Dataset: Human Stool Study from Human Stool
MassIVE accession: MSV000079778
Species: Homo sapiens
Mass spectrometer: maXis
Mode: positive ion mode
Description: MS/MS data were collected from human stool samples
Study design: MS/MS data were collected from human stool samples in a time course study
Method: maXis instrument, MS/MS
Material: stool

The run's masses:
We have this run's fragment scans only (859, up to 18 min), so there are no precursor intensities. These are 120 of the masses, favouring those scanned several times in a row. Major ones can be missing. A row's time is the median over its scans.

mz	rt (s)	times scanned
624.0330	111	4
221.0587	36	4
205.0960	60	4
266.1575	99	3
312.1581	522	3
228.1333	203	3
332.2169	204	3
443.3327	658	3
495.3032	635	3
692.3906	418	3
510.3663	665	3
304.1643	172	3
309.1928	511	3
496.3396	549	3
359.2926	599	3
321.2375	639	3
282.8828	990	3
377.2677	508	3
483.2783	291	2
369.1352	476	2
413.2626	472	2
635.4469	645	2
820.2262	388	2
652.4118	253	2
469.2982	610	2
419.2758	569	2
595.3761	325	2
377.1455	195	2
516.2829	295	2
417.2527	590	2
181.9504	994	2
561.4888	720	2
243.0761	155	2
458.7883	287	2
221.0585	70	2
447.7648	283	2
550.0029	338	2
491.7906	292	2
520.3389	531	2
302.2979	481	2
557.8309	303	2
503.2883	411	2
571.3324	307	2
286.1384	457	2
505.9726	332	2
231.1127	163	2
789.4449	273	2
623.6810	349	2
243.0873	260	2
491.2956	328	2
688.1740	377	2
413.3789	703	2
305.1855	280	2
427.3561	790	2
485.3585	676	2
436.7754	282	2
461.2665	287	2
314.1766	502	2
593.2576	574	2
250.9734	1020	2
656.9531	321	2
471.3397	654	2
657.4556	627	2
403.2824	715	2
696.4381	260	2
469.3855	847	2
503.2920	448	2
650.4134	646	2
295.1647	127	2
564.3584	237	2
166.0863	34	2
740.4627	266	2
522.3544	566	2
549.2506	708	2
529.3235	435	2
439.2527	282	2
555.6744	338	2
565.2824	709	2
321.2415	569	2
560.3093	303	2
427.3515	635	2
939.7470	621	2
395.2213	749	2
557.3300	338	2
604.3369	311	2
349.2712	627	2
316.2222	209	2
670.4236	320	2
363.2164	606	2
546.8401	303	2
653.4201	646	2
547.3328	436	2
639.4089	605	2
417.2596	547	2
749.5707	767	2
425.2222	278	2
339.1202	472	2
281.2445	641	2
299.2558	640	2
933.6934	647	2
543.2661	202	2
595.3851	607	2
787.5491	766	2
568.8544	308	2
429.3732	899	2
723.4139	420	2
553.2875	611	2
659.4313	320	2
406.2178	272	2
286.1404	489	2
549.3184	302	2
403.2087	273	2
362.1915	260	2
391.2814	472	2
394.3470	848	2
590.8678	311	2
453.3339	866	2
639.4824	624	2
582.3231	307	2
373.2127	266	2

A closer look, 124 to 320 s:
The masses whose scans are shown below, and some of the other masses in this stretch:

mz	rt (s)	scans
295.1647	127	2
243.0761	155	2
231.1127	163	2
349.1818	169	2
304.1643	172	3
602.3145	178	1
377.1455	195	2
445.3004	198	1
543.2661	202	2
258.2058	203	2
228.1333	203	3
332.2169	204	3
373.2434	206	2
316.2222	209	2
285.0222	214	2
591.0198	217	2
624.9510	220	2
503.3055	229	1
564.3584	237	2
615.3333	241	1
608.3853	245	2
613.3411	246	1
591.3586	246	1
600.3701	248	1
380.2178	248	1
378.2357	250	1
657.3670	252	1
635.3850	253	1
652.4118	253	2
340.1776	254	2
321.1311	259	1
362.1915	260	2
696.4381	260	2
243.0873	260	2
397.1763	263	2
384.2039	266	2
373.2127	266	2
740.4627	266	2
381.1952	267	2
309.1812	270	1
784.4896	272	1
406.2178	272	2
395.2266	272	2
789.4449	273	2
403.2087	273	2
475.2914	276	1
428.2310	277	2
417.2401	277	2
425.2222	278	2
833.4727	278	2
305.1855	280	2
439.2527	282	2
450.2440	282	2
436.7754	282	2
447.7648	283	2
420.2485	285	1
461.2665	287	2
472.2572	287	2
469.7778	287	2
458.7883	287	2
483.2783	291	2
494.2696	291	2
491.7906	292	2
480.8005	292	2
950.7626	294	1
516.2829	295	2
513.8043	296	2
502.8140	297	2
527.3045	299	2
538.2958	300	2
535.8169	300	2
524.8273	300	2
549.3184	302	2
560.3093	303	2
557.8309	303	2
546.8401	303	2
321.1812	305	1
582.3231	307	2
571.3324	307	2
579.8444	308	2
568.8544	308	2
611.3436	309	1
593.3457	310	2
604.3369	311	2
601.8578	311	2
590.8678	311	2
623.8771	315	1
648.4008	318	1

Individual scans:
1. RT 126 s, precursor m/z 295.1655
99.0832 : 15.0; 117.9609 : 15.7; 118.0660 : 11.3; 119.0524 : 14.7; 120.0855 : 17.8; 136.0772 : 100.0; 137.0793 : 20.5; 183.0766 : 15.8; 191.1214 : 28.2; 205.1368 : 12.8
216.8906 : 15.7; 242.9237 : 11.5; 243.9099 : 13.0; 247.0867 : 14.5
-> Best ion formula, uncertain: C15H23N2O4+. Much of the strong signal is not assigned to this ion.

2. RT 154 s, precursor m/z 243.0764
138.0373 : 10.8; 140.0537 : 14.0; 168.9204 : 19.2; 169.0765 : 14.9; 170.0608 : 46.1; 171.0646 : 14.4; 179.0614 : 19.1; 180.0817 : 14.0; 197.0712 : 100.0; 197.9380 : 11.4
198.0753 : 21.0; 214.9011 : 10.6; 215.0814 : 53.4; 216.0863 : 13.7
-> C13H11N2O3+; most likely C13H10N2O3 as [M+H]+. No structure assigned.
Peaks: 169.0765 = C11H9N2+ (C2H2O3 lost) | 170.0608 = C11H8NO+ (C2H3NO2 lost) | 179.0614 = C12H7N2+ (CH2O2 + H2O lost) | 197.0712 = C12H9N2O+ (CH2O2 lost) | 215.0814 = C12H11N2O2+ (CO lost)

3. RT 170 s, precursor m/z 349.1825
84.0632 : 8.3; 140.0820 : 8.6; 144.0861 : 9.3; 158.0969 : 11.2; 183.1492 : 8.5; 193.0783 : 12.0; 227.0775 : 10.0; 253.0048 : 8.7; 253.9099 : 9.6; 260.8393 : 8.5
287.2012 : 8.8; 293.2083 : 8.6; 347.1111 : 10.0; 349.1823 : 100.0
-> Best ion formula, uncertain: C14H30NaO8+. This ion alone may not settle the call.

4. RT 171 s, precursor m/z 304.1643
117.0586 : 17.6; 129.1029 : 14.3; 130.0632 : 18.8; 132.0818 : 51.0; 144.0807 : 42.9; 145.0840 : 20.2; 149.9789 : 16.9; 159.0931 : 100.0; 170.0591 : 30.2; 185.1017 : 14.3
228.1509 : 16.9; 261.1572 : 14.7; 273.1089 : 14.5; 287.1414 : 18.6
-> C16H22N3O3+; most likely C16H21N3O3 as [M+H]+. No structure assigned. Likely class: Carboxylic acids and derivatives.
Chance of each structure for C16H21N3O3 [M+H]+: tryptophylvaline, CC(C)C(NC(=O)C(N)Cc1c[nH]c2ccccc12)C(=O)O 0.21 | something else 0.79
Peaks: 129.1029 = C6H13N2O+ | 132.0818 = C9H10N+ | 144.0807 = C10H10N+ | 159.0931 = C10H11N2+ | 170.0591 = C11H8NO+ | 228.1509 = C14H18N3+ (C2H4O3 lost) | 287.1414 = C16H19N2O3+ (NH3 lost)

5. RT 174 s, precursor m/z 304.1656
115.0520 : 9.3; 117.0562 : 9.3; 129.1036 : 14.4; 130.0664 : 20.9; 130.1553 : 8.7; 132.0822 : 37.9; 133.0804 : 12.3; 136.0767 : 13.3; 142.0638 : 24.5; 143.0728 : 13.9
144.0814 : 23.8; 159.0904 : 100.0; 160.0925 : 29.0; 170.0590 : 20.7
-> C16H22N3O3+; most likely C16H21N3O3 as [M+H]+. No structure assigned. Likely class: Carboxylic acids and derivatives. A better scan would help confirm this.
Chance of each structure for C16H21N3O3 [M+H]+: tryptophylvaline, CC(C)C(NC(=O)C(N)Cc1c[nH]c2ccccc12)C(=O)O 0.20 | 2-(2-aminopentanoylamino)-3-(1H-indol-3-yl)propanoic acid, CCCC(N)C(=O)NC(Cc1c[nH]c2ccccc12)C(=O)O 0.06 | Val-trp, CC(C)C(N)C(=O)NC(Cc1c[nH]c2ccccc12)C(=O)O 0.05 | something else 0.69
Peaks: 115.0520 = C4H7N2O2+ | 117.0562 = C5H9O3+ | 129.1036 = C6H13N2O+ | 130.0664 = C9H8N+ | 132.0822 = C9H10N+ | 136.0767 = C8H10NO+ | 142.0638 = C10H8N+ | 144.0814 = C10H10N+ | 159.0904 = C10H11N2+ | 170.0590 = C11H8NO+

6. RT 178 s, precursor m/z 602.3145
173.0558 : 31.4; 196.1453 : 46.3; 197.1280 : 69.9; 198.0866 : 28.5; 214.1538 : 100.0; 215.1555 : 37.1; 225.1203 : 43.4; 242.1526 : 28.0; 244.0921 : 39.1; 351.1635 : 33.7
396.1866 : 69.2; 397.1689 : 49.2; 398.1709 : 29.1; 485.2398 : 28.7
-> C25H44N7O10+; most likely C25H43N7O10 as [M+H]+. No structure assigned. Likely class: Carboxylic acids and derivatives.
Peaks: 196.1453 = C10H18N3O+ | 197.1280 = C10H17N2O2+ | 198.0866 = C8H12N3O3+ | 225.1203 = C6H17N4O5+ | 398.1709 = C16H24N5O7+

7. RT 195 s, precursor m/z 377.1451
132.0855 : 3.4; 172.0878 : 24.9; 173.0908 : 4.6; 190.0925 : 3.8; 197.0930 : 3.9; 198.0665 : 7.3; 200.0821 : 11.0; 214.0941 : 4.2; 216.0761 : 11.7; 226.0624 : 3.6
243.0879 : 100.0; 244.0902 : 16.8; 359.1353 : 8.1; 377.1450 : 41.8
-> Formula C17H20N4O6, ion [M+H]+. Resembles Riboflavin (c1(=O)nc2n(CC(O)C(O)C(O)CO)c3cc(C)c(C)cc3nc-2c(=O)[nH]1) but not peak for peak; possibly an isomer. Compound class: Organoheterocyclic compounds / Pteridines and derivatives.
Peaks: 172.0878 = C10H10N3+ | 197.0930 = C9H13N2O3+ | 198.0665 = C11H8N3O+ | 200.0821 = C11H10N3O+ | 216.0761 = C11H10N3O2+ | 226.0624 = C12H8N3O2+ | 377.1450 = C17H21N4O6+ (precursor)

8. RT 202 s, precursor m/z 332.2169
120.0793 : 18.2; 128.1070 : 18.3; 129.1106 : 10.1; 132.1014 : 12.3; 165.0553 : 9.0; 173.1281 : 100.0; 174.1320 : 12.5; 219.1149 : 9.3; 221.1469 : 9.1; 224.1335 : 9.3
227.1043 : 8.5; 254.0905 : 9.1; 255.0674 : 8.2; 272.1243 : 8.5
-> C15H30N3O5+; most likely C15H29N3O5 as [M+H]+. No structure assigned. Likely class: Carboxylic acids and derivatives. A better scan would help confirm this.
Peaks: 120.0793 = C8H10N+ | 128.1070 = C7H14NO+ | 132.1014 = C6H14NO2+ | 165.0553 = C9H9O3+ | 173.1281 = C8H17N2O2+ | 219.1149 = C12H15N2O2+

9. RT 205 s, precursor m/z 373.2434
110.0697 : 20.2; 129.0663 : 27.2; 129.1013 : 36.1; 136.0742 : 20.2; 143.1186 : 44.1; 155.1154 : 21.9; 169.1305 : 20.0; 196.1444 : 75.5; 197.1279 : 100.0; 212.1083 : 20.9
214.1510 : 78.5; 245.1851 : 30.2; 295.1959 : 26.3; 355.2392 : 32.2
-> C17H33N4O5+; most likely C17H32N4O5 as [M+H]+. No structure assigned. A better scan would help confirm this.
Peaks: 110.0697 = C5H8N3+ | 129.0663 = C5H9N2O2+ | 129.1013 = C6H13N2O+ | 143.1186 = C7H15N2O+ | 196.1444 = C10H18N3O+ | 197.1279 = C10H17N2O2+ | 212.1083 = C14H14NO+ | 245.1851 = C12H25N2O3+ | 295.1959 = C11H27N4O5+ (C6H6 lost)

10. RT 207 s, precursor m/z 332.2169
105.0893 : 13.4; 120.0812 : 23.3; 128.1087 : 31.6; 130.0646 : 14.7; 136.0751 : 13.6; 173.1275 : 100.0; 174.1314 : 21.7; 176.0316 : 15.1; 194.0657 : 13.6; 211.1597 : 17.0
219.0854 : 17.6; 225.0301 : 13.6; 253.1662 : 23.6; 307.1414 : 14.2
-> C15H30N3O5+; most likely C15H29N3O5 as [M+H]+. No structure assigned. A better scan would help confirm this.
Peaks: 120.0812 = C8H10N+ | 128.1087 = C7H14NO+ | 130.0646 = C9H8N+ | 136.0751 = C8H10NO+ | 173.1275 = C8H17N2O2+ | 176.0316 = C4H6N3O5+

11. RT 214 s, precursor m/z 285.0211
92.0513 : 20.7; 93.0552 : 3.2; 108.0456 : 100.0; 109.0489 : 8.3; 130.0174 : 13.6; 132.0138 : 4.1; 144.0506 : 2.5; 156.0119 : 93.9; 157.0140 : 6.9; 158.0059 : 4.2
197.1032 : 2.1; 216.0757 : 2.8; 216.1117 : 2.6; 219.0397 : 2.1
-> [M+H]+ of C10H9ClN4O2S, probably Sulfachloropyridazine, Nc1ccc(S(=O)(=O)Nc2ccc(Cl)nn2)cc1. Likely class: Benzene and substituted derivatives.
Chance of each structure for C10H9ClN4O2S [M+H]+: Sulfachloropyridazine, Nc1ccc(S(=O)(=O)Nc2ccc(Cl)nn2)cc1 0.88 | Sulfaclozine, Nc1ccc(S(=O)(=O)Nc2cncc(Cl)n2)cc1 0.04 | something else 0.08
Peaks: 108.0456 = C6H6NO+ | 130.0174 = C4H5ClN3+ | 156.0119 = C6H6NO2S+

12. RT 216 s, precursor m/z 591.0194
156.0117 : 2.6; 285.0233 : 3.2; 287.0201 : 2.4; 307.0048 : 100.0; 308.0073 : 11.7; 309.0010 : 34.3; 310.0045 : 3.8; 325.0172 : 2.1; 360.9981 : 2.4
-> Appears at about the same time as scan 11, and the two masses fit one molecule, C10H9ClN4O2S, as [M+H]+ there and [2M+Na]+ here. That would make the ion C20H18Cl2N8NaO4S2+.

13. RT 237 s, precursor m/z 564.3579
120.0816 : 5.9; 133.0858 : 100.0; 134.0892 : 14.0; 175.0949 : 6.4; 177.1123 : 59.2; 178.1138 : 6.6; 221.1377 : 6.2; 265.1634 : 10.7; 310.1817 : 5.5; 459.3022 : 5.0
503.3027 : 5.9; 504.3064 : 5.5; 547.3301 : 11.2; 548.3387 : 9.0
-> [M+NH4]+ of C24H50O13, probably dodecaethylene glycol, OCCOCCOCCOCCOCCOCCOCCOCCOCCOCCOCCOCCO. Likely class: Organooxygen compounds.
Chance of each structure for C24H50O13 [M+NH4]+: dodecaethylene glycol, OCCOCCOCCOCCOCCOCCOCCOCCOCCOCCOCCOCCO 0.77 | something else 0.23
Peaks: 133.0858 = C6H13O3+ | 175.0949 = C8H15O4+ | 177.1123 = C8H17O4+ | 221.1377 = C10H21O5+ | 265.1634 = C12H25O6+ | 310.1817 = C20H24NO2+ | 503.3027 = C22H47O12+ (C2H7NO lost) | 504.3064 = C21H46NO12+ (C3H8O lost) | 547.3301 = C24H51O13+ (NH3 lost)

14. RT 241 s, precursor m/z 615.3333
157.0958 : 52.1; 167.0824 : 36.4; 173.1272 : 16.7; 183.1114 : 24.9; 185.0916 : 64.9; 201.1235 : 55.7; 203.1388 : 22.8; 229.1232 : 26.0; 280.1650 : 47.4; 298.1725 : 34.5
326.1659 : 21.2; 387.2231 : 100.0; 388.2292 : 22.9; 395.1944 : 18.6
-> C27H47N6O10+; most likely C27H46N6O10 as [M+H]+. No structure assigned. Likely class: Polypeptides.
Peaks: 167.0824 = C8H11N2O2+ | 185.0916 = C8H13N2O3+ | 201.1235 = C9H17N2O3+ | 203.1388 = C9H19N2O3+ | 229.1232 = C15H17O2+ | 298.1725 = C9H24N5O6+

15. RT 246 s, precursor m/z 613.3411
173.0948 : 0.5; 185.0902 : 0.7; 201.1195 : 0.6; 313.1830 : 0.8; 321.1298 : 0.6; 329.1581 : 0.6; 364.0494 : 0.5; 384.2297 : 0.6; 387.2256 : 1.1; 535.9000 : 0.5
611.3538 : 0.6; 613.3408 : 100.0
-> The ion is C26H54NaO14+. This ion alone may not settle the call.

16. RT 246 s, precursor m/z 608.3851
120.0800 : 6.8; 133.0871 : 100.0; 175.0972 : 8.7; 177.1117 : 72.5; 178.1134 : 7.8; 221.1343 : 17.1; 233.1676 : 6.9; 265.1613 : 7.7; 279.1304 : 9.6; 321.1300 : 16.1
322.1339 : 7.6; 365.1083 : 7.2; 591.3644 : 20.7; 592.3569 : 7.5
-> [M+NH4]+ of C26H54O14, probably HO-PEG13-OH, OCCOCCOCCOCCOCCOCCOCCOCCOCCOCCOCCOCCOCCO.
Chance of each structure for C26H54O14 [M+NH4]+: HO-PEG13-OH, OCCOCCOCCOCCOCCOCCOCCOCCOCCOCCOCCOCCOCCO 0.79 | something else 0.21
Peaks: 133.0871 = C6H13O3+ | 175.0972 = C8H15O4+ | 177.1117 = C8H17O4+ | 221.1343 = C17H17+ | 265.1613 = C19H21O+ | 591.3644 = C26H55O14+ (NH3 lost) | 592.3569 = C25H54NO14+ (CH4 lost)

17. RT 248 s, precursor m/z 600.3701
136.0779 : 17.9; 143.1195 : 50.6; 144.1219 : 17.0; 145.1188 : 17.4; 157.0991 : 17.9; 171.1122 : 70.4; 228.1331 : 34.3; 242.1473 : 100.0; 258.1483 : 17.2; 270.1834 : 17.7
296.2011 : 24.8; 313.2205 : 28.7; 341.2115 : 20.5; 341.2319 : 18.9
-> C27H50N7O8+; most likely C27H49N7O8 as [M+H]+. No structure assigned. A better scan would help confirm this.
Peaks: 136.0779 = C8H10NO+ | 143.1195 = C7H15N2O+ | 157.0991 = C7H13N2O2+ | 171.1122 = C8H15N2O2+ | 242.1473 = C6H20N5O5+

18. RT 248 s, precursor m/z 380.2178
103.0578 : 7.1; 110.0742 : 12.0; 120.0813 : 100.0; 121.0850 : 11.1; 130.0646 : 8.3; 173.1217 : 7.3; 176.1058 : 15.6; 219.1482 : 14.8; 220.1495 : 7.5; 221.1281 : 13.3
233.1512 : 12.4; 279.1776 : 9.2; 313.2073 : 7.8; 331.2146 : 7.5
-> C19H30N3O5+; most likely C19H29N3O5 as [M+H]+. No structure assigned. A better scan would help confirm this.
Chance of each structure for C19H29N3O5 [M+H]+: Thr-Phe-Ile, CCC(C)C(NC(=O)C(Cc1ccccc1)NC(=O)C(N)C(C)O)C(=O)O 0.14 | Phe-Thr-Ile, CCC(C)C(NC(=O)C(NC(=O)C(N)Cc1ccccc1)C(C)O)C(=O)O 0.09 | Phe-Ile-Thr, CCC(C)C(NC(=O)C(N)Cc1ccccc1)C(=O)NC(C(=O)O)C(C)O 0.07 | Thr-Phe-Leu, CC(C)CC(NC(=O)C(Cc1ccccc1)NC(=O)C(N)C(C)O)C(=O)O 0.04 | Phe-Thr-Leu, CC(C)CC(NC(=O)C(NC(=O)C(N)Cc1ccccc1)C(C)O)C(=O)O 0.04 | something else 0.62
Peaks: 120.0813 = C8H10N+ | 130.0646 = C9H8N+ | 176.1058 = C11H14NO+ | 219.1482 = C13H19N2O+ | 221.1281 = C12H17N2O2+ | 233.1512 = C10H21N2O4+

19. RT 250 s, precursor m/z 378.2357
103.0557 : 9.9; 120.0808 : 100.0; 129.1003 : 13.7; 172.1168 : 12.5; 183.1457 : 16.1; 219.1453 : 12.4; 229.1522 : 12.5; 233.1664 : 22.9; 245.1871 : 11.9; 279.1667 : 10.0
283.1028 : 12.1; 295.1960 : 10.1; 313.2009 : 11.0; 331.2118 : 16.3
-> C20H32N3O4+; most likely C20H31N3O4 as [M+H]+. No structure assigned. A better scan would help confirm this.
Chance of each structure for C20H31N3O4 [M+H]+: Phe-Val-Ile, CCC(C)C(NC(=O)C(NC(=O)C(N)Cc1ccccc1)C(C)C)C(=O)O 0.19 | Phe-Val-Leu, CC(C)CC(NC(=O)C(NC(=O)C(N)Cc1ccccc1)C(C)C)C(=O)O 0.08 | Val-Phe-Ile, CCC(C)C(NC(=O)C(Cc1ccccc1)NC(=O)C(N)C(C)C)C(=O)O 0.07 | Leu-Phe-Val, CC(C)CC(N)C(=O)NC(Cc1ccccc1)C(=O)NC(C(=O)O)C(C)C 0.06 | Val-Phe-Leu, CC(C)CC(NC(=O)C(Cc1ccccc1)NC(=O)C(N)C(C)C)C(=O)O 0.04 | something else 0.56
Peaks: 103.0557 = C8H7+ | 120.0808 = C8H10N+ | 233.1664 = C14H21N2O+ | 245.1871 = C12H25N2O3+

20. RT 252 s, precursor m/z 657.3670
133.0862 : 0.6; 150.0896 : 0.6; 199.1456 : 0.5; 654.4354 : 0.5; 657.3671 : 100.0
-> [M+Na]+ of C28H58O15, probably HO-PEG14-OH, OCCOCCOCCOCCOCCOCCOCCOCCOCCOCCOCCOCCOCCOCCO. This ion alone may not settle the call.
Peaks: 133.0862 = C6H13O3+ | 657.3671 = C28H58NaO15+ (precursor)

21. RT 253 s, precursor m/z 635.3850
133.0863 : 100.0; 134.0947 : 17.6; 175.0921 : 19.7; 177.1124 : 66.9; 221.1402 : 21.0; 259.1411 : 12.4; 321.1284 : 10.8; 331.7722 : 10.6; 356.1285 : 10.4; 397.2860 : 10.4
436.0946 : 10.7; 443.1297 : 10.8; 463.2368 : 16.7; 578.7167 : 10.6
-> Elutes with scan 20, and the two masses fit one molecule, C28H58O15, as [M+Na]+ there and [M+H]+ here. [M+H]+ of C28H58O15, probably HO-PEG14-OH, OCCOCCOCCOCCOCCOCCOCCOCCOCCOCCOCCOCCOCCOCCO. Likely class: Organooxygen compounds.
Chance of each structure for C28H58O15 [M+H]+: HO-PEG14-OH, OCCOCCOCCOCCOCCOCCOCCOCCOCCOCCOCCOCCOCCOCCO 0.85 | something else 0.15
Peaks: 133.0863 = C6H13O3+ | 177.1124 = C8H17O4+ | 221.1402 = C10H21O5+ | 463.2368 = C18H39O13+

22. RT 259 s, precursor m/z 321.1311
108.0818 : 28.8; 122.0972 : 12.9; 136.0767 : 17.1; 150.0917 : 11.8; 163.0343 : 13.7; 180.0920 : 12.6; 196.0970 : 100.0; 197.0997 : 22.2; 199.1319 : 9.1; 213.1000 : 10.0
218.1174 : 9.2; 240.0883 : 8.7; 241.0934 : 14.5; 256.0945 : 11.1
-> Fragments with one fitting formula: 108.0818 C7H10N+. Formula: undetermined. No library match.

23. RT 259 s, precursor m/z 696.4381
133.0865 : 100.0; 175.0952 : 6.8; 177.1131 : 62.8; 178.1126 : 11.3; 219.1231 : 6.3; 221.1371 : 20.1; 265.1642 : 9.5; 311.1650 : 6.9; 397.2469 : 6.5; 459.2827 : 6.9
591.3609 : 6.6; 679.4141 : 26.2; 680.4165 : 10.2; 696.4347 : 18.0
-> [M+NH4]+ of C30H62O16, probably HO-PEG15-OH, OCCOCCOCCOCCOCCOCCOCCOCCOCCOCCOCCOCCOCCOCCOCCO. Likely class: Organooxygen compounds.
Chance of each structure for C30H62O16 [M+NH4]+: HO-PEG15-OH, OCCOCCOCCOCCOCCOCCOCCOCCOCCOCCOCCOCCOCCOCCOCCO 0.85 | something else 0.15
Peaks: 133.0865 = C6H13O3+ | 175.0952 = C8H15O4+ | 177.1131 = C8H17O4+ | 219.1231 = C10H19O5+ | 221.1371 = C10H21O5+ | 265.1642 = C12H25O6+ | 311.1650 = C20H23O3+ | 459.2827 = C20H43O11+ | 591.3609 = C26H55O14+ | 679.4141 = C30H63O16+ (NH3 lost) | 696.4347 = C30H66NO16+ (precursor)

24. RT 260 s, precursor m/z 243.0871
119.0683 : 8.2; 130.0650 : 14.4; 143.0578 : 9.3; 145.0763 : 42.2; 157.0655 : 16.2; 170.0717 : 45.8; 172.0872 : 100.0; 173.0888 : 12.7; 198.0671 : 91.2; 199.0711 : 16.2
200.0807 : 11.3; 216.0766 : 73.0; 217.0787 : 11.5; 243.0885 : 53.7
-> Level 2: lumichrome | C12H10N4O2 | [M+H]+ | Cc1cc2nc3[nH]c(=O)[nH]c(=O)c3nc2cc1C. Class: Pteridines and derivatives.
Peaks: 130.0650 = C9H8N+ | 145.0763 = C9H9N2+ (C3H2N2O2 lost) | 170.0717 = C10H8N3+ (C2H3NO2 lost) | 172.0872 = C10H10N3+ (C2HNO2 lost) | 198.0671 = C11H8N3O+ (CH3NO lost) | 200.0807 = C11H10N3O+ (HNCO lost) | 216.0766 = C11H10N3O2+ (HCN lost) | 243.0885 = C12H11N4O2+ (precursor)

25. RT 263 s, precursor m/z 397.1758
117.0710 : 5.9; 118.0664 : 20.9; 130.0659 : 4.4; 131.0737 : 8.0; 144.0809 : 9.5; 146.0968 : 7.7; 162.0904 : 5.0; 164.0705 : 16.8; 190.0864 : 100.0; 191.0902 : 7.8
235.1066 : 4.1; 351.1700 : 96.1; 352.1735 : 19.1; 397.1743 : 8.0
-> Formula C22H24N2O5, ion [M+H]+. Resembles Benazeprilat (O=C(O)CN1C(=O)C(NC(CCc2ccccc2)C(=O)O)CCc2ccccc21) but not peak for peak; possibly an isomer. Compound class: Carboxylic acids and derivatives.
Peaks: 117.0710 = C9H9+ | 118.0664 = C8H8N+ | 130.0659 = C9H8N+ | 144.0809 = C10H10N+ | 146.0968 = C10H12N+ | 162.0904 = C10H12NO+ | 164.0705 = C9H10NO2+ | 190.0864 = C11H12NO2+ | 235.1066 = C12H15N2O3+ | 351.1700 = C21H23N2O3+ (CH2O2 lost) | 397.1743 = C22H25N2O5+ (precursor)

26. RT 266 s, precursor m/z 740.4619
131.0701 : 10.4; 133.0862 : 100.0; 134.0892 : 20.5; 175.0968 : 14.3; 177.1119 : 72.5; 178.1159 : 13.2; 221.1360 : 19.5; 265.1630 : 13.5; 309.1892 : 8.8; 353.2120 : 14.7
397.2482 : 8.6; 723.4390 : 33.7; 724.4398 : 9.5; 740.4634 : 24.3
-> [M+NH4]+ of C32H66O17; probably HO-PEG16-OH, OCCOCCOCCOCCOCCOCCOCCOCCOCCOCCOCCOCCOCCOCCOCCOCCO or a near isomer.
Chance of each structure for C32H66O17 [M+NH4]+: HO-PEG16-OH, OCCOCCOCCOCCOCCOCCOCCOCCOCCOCCOCCOCCOCCOCCOCCOCCO 0.46 | CCOC(O)COCCOCCOCCOCCOCCOCCOCCOCCOCCOCCOCCOCCOCCOCCO 0.05 | something else 0.49
Peaks: 131.0701 = C6H11O3+ | 133.0862 = C6H13O3+ | 175.0968 = C8H15O4+ | 177.1119 = C8H17O4+ | 265.1630 = C12H25O6+ | 353.2120 = C23H29O3+ | 723.4390 = C32H67O17+ (NH3 lost) | 740.4634 = C32H70NO17+ (precursor)

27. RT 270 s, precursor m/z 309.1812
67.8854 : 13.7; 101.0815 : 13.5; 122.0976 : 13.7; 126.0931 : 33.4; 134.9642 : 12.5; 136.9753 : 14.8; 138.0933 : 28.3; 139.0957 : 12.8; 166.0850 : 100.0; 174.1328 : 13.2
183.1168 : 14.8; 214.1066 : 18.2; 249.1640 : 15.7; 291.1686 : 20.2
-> Best ion formula, uncertain: C16H25N2O4+. A better scan would help confirm this.

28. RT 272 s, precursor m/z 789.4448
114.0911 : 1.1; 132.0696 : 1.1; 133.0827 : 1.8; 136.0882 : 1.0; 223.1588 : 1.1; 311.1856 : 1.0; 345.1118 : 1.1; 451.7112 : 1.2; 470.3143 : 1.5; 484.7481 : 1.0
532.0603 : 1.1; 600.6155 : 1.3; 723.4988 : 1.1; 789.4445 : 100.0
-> Best ion formula, uncertain: C34H70NaO18+. This ion alone may not settle the call.

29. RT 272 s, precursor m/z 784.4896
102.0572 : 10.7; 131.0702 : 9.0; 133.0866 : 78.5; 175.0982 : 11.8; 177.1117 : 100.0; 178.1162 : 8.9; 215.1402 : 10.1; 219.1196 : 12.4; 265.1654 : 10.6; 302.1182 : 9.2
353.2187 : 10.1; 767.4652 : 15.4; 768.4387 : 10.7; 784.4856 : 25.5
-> [M+NH4]+ of C34H70O18, probably HO-PEG17-OH, OCCOCCOCCOCCOCCOCCOCCOCCOCCOCCOCCOCCOCCOCCOCCOCCOCCO.
Chance of each structure for C34H70O18 [M+NH4]+: HO-PEG17-OH, OCCOCCOCCOCCOCCOCCOCCOCCOCCOCCOCCOCCOCCOCCOCCOCCOCCO 0.83 | something else 0.17
Peaks: 131.0702 = C6H11O3+ | 133.0866 = C6H13O3+ | 175.0982 = C8H15O4+ | 177.1117 = C8H17O4+ | 219.1196 = C17H15+ | 265.1654 = C12H25O6+ | 302.1182 = C20H16NO2+ | 353.2187 = C16H33O8+ | 767.4652 = C34H71O18+ (NH3 lost) | 784.4856 = C34H74NO18+ (precursor)

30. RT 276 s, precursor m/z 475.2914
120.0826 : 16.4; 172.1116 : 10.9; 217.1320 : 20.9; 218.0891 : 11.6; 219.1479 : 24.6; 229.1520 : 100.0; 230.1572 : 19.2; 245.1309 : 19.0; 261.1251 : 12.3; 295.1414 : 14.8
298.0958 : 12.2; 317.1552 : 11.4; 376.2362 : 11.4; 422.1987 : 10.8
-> C25H39N4O5+; most likely C25H38N4O5 as [M+H]+. No structure assigned. A better scan would help confirm this.
Chance of each structure for C25H38N4O5 [M+H]+: CCC(C)C(NC(=O)C1CCCN1C(=O)C(Cc1ccccc1)NC(=O)C(N)C(C)C)C(=O)O (in silico) 0.11 | CC(C)CC(NC(=O)C1CCCN1C(=O)C(Cc1ccccc1)NC(=O)C(N)C(C)C)C(=O)O (in silico) 0.04 | something else 0.85
Peaks: 120.0826 = C8H10N+ | 172.1116 = C12H14N+ | 295.1414 = C13H19N4O4+ | 317.1552 = C22H21O2+

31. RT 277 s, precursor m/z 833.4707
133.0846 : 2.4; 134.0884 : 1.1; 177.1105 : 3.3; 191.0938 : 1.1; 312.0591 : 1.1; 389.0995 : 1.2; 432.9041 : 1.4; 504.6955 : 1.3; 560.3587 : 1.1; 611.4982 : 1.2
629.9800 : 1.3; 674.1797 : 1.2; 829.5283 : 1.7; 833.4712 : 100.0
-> Best ion formula, uncertain: C36H74NaO19+. This ion alone may not settle the call.

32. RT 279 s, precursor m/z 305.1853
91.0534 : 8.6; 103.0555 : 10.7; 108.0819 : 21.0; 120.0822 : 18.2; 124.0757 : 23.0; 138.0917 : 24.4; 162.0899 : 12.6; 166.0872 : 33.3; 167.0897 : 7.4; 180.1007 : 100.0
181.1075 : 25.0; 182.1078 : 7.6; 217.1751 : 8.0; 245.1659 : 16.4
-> C17H25N2O3+; most likely C17H24N2O3 as [M+H]+. No structure assigned. A better scan would help confirm this.
Peaks: 91.0534 = C7H7+ | 103.0555 = C8H7+ | 108.0819 = C7H10N+ | 120.0822 = C8H10N+ | 124.0757 = C7H10NO+ | 138.0917 = C8H12NO+ | 162.0899 = C10H12NO+ | 166.0872 = C9H12NO2+ | 180.1007 = C10H14NO2+ | 245.1659 = C15H21N2O+ (C2H4O2 lost)

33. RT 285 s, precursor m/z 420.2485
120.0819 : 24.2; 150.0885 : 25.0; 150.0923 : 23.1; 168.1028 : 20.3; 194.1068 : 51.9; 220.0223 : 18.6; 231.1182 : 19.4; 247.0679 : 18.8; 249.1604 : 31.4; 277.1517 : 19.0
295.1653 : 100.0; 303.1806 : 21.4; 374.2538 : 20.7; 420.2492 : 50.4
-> C22H34N3O5+; most likely C22H33N3O5 as [M+H]+. No structure assigned. A better scan would help confirm this.
Chance of each structure for C22H33N3O5 [M+H]+: CN(Cc1ccccc1)C(=O)CC1OC(CNC(=O)NC2CCCCC2)C(O)C1O 0.24 | CCCCC(NC=O)C(=O)NC(CC(C)C)C(=O)NC(Cc1ccccc1)C(=O)O 0.05 | something else 0.71
Peaks: 120.0819 = C8H10N+ | 150.0885 = C4H12N3O3+ | 150.0923 = C9H12NO+ | 168.1028 = C9H14NO2+ | 220.0223 = C10H6NO5+ | 231.1182 = C18H15+ | 249.1604 = C14H21N2O2+ | 295.1653 = C15H23N2O4+ | 420.2492 = C22H34N3O5+ (precursor)

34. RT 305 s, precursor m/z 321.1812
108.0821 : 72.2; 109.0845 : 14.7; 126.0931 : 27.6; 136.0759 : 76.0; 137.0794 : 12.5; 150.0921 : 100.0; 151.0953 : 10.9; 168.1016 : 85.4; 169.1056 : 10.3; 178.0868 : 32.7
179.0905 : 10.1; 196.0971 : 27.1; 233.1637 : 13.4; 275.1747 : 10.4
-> C17H25N2O4+; most likely C17H24N2O4 as [M+H]+. No structure assigned.
Peaks: 108.0821 = C7H10N+ | 126.0931 = C7H12NO+ | 136.0759 = C8H10NO+ | 150.0921 = C9H12NO+ | 168.1016 = C9H14NO2+ | 178.0868 = C10H12NO2+ | 196.0971 = C10H14NO3+ | 233.1637 = C14H21N2O+ (C3H4O3 lost) | 275.1747 = C16H23N2O2+ (CH2O2 lost)

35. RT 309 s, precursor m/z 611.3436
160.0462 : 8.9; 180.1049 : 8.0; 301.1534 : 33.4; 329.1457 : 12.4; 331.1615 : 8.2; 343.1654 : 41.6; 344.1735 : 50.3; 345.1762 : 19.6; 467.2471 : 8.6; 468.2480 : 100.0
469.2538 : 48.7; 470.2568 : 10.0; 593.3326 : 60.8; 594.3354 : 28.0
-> C33H47N4O7+; most likely C33H46N4O7 as [M+H]+. No structure assigned. Likely class: Tetrapyrroles and derivatives.
Chance of each structure for C33H46N4O7 [M+H]+: CCC1C(C=C2NC(Cc3[nH]c(CC4NC(=O)C(C(C)O)=C4C)c(C)c3CCC(=O)O)=C(CCC(=O)O)C2C)NC(=O)C1C 0.06 | CC=C1C(O)NC(Cc2[nH]c(C=c3[nH]c(=C(O)C4NC(=O)C(C)C4CC)c(C)c3CCC(=O)O)c(CCC(=O)O)c2C)C1C 0.06 | something else 0.88
Peaks: 329.1457 = C13H21N4O6+ | 331.1615 = C13H23N4O6+ | 468.2480 = C26H34N3O5+ | 593.3326 = C33H45N4O6+ (H2O lost)

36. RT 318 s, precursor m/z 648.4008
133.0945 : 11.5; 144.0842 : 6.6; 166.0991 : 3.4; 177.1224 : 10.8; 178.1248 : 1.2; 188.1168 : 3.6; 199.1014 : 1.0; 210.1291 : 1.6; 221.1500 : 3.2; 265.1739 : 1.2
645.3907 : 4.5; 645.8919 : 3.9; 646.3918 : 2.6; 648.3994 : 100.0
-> Formula: undetermined. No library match.

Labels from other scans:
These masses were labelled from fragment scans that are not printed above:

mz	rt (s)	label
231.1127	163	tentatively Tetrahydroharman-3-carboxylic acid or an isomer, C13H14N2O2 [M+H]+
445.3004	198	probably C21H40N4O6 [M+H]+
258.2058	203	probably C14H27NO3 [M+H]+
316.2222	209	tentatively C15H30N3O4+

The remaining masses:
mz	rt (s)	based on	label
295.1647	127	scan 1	tentatively C15H23N2O4+ (the spectrum may be mixed)
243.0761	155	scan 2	probably C13H10N2O3 [M+H]+
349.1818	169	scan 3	tentatively C14H30NaO8+
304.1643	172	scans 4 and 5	probably C16H21N3O3 [M+H]+
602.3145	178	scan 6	probably C25H43N7O10 [M+H]+
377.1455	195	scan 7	tentatively Riboflavin or an isomer, C17H20N4O6 [M+H]+
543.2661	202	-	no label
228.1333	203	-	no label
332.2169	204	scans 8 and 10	probably C15H29N3O5 [M+H]+
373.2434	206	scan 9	probably C17H32N4O5 [M+H]+
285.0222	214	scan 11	likely Sulfachloropyridazine, C10H9ClN4O2S [M+H]+, often an added standard
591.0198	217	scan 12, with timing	probably [2M+Na]+ of the molecule that gives 285.0222 (likely Sulfachloropyridazine), often an added standard
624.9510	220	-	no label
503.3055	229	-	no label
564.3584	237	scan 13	likely dodecaethylene glycol, C24H50O13 [M+NH4]+, usually a lab contaminant
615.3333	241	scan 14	probably C27H46N6O10 [M+H]+
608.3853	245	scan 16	likely HO-PEG13-OH, C26H54O14 [M+NH4]+, usually a lab contaminant
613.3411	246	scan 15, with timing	probably [M+Na]+ of the molecule that gives 608.3853 (likely HO-PEG13-OH), usually a lab contaminant
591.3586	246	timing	probably [M+H]+ of the molecule that gives 608.3853 (likely HO-PEG13-OH), usually a lab contaminant
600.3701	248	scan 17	probably C27H49N7O8 [M+H]+
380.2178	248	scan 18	probably C19H29N3O5 [M+H]+
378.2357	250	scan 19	probably C20H31N3O4 [M+H]+
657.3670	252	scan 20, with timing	probably [M+Na]+ of the molecule that gives 635.3850 (likely HO-PEG14-OH), usually a lab contaminant
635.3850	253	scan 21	likely HO-PEG14-OH, C28H58O15 [M+H]+, usually a lab contaminant
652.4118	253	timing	probably [M+NH4]+ of the molecule that gives 635.3850 (likely HO-PEG14-OH), usually a lab contaminant
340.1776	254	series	probably an ethoxylated polymer, one of a series 44.026 Da apart in neutral mass
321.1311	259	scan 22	no label
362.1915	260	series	probably an ethoxylated polymer, one of a series 44.026 Da apart in neutral mass
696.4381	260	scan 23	likely HO-PEG15-OH, C30H62O16 [M+NH4]+, usually a lab contaminant
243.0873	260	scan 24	putatively lumichrome, C12H10N4O2 [M+H]+
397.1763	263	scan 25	tentatively Benazeprilat or an isomer, C22H24N2O5 [M+H]+
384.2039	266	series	probably an ethoxylated polymer, one of a series 44.026 Da apart in neutral mass
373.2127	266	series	probably an ethoxylated polymer, one of a series 44.026 Da apart in neutral mass
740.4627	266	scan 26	likely HO-PEG16-OH or an isomer, C32H66O17 [M+NH4]+, usually a lab contaminant
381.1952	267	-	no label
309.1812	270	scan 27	tentatively C16H25N2O4+
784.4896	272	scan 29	likely HO-PEG17-OH, C34H70O18 [M+NH4]+, usually a lab contaminant
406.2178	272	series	probably an ethoxylated polymer, one of a series 44.026 Da apart in neutral mass
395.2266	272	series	probably an ethoxylated polymer, one of a series 44.026 Da apart in neutral mass
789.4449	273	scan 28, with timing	probably [M+Na]+ of the molecule that gives 784.4896 (likely HO-PEG17-OH), usually a lab contaminant
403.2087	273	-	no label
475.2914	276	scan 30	probably C25H38N4O5 [M+H]+
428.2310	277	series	probably an ethoxylated polymer, one of a series 44.026 Da apart in neutral mass
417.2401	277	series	probably an ethoxylated polymer, one of a series 44.026 Da apart in neutral mass
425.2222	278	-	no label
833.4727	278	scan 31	tentatively C36H74NaO19+
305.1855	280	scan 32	probably C17H24N2O3 [M+H]+
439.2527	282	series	probably an ethoxylated polymer, one of a series 44.026 Da apart in neutral mass
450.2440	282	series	probably an ethoxylated polymer, one of a series 44.026 Da apart in neutral mass
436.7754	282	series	probably an ethoxylated polymer, one of a series 44.026 Da apart in neutral mass
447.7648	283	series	probably an ethoxylated polymer, one of a series 44.026 Da apart in neutral mass
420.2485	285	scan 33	probably C22H33N3O5 [M+H]+
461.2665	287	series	probably an ethoxylated polymer, one of a series 44.026 Da apart in neutral mass
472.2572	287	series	probably an ethoxylated polymer, one of a series 44.026 Da apart in neutral mass
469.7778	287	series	probably an ethoxylated polymer, one of a series 44.026 Da apart in neutral mass
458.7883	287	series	probably an ethoxylated polymer, one of a series 44.026 Da apart in neutral mass
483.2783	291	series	probably an ethoxylated polymer, one of a series 44.026 Da apart in neutral mass
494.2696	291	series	probably an ethoxylated polymer, one of a series 44.026 Da apart in neutral mass
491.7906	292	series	probably an ethoxylated polymer, one of a series 44.026 Da apart in neutral mass
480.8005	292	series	probably an ethoxylated polymer, one of a series 44.026 Da apart in neutral mass
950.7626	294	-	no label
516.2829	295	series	probably an ethoxylated polymer, one of a series 44.026 Da apart in neutral mass
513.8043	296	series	probably an ethoxylated polymer, one of a series 44.026 Da apart in neutral mass
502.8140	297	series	probably an ethoxylated polymer, one of a series 44.026 Da apart in neutral mass
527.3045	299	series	probably an ethoxylated polymer, one of a series 44.026 Da apart in neutral mass
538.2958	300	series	probably an ethoxylated polymer, one of a series 44.026 Da apart in neutral mass
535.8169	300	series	probably an ethoxylated polymer, one of a series 44.026 Da apart in neutral mass
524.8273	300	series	probably an ethoxylated polymer, one of a series 44.026 Da apart in neutral mass
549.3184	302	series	probably an ethoxylated polymer, one of a series 44.026 Da apart in neutral mass
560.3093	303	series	probably an ethoxylated polymer, one of a series 44.026 Da apart in neutral mass
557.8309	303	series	probably an ethoxylated polymer, one of a series 44.026 Da apart in neutral mass
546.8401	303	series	probably an ethoxylated polymer, one of a series 44.026 Da apart in neutral mass
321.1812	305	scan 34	probably C17H24N2O4 [M+H]+
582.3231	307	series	probably an ethoxylated polymer, one of a series 44.026 Da apart in neutral mass
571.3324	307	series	probably an ethoxylated polymer, one of a series 44.026 Da apart in neutral mass
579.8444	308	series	probably an ethoxylated polymer, one of a series 44.026 Da apart in neutral mass
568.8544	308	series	probably an ethoxylated polymer, one of a series 44.026 Da apart in neutral mass
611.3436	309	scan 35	probably C33H46N4O7 [M+H]+
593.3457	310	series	probably an ethoxylated polymer, one of a series 44.026 Da apart in neutral mass
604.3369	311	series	probably an ethoxylated polymer, one of a series 44.026 Da apart in neutral mass
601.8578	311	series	probably an ethoxylated polymer, one of a series 44.026 Da apart in neutral mass
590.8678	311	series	probably an ethoxylated polymer, one of a series 44.026 Da apart in neutral mass
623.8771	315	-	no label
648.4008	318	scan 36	no label

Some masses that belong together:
- At 214 s, 2 masses probably come from one molecule, likely Sulfachloropyridazine (C10H9ClN4O2S), often an added standard: 285.0222 [M+H]+ and 591.0198 [2M+Na]+.
- At 245 s, 3 masses probably come from one molecule, likely HO-PEG13-OH (C26H54O14), usually a lab contaminant: 608.3853 [M+NH4]+, 591.3586 [M+H]+ and 613.3411 [M+Na]+.
- At 253 s, 3 masses probably come from one molecule, likely HO-PEG14-OH (C28H58O15), usually a lab contaminant: 635.3850 [M+H]+, 657.3670 [M+Na]+ and 652.4118 [M+NH4]+.
- At 272 s, 2 masses probably come from one molecule, likely HO-PEG17-OH (C34H70O18), usually a lab contaminant: 784.4896 [M+NH4]+ and 789.4449 [M+Na]+.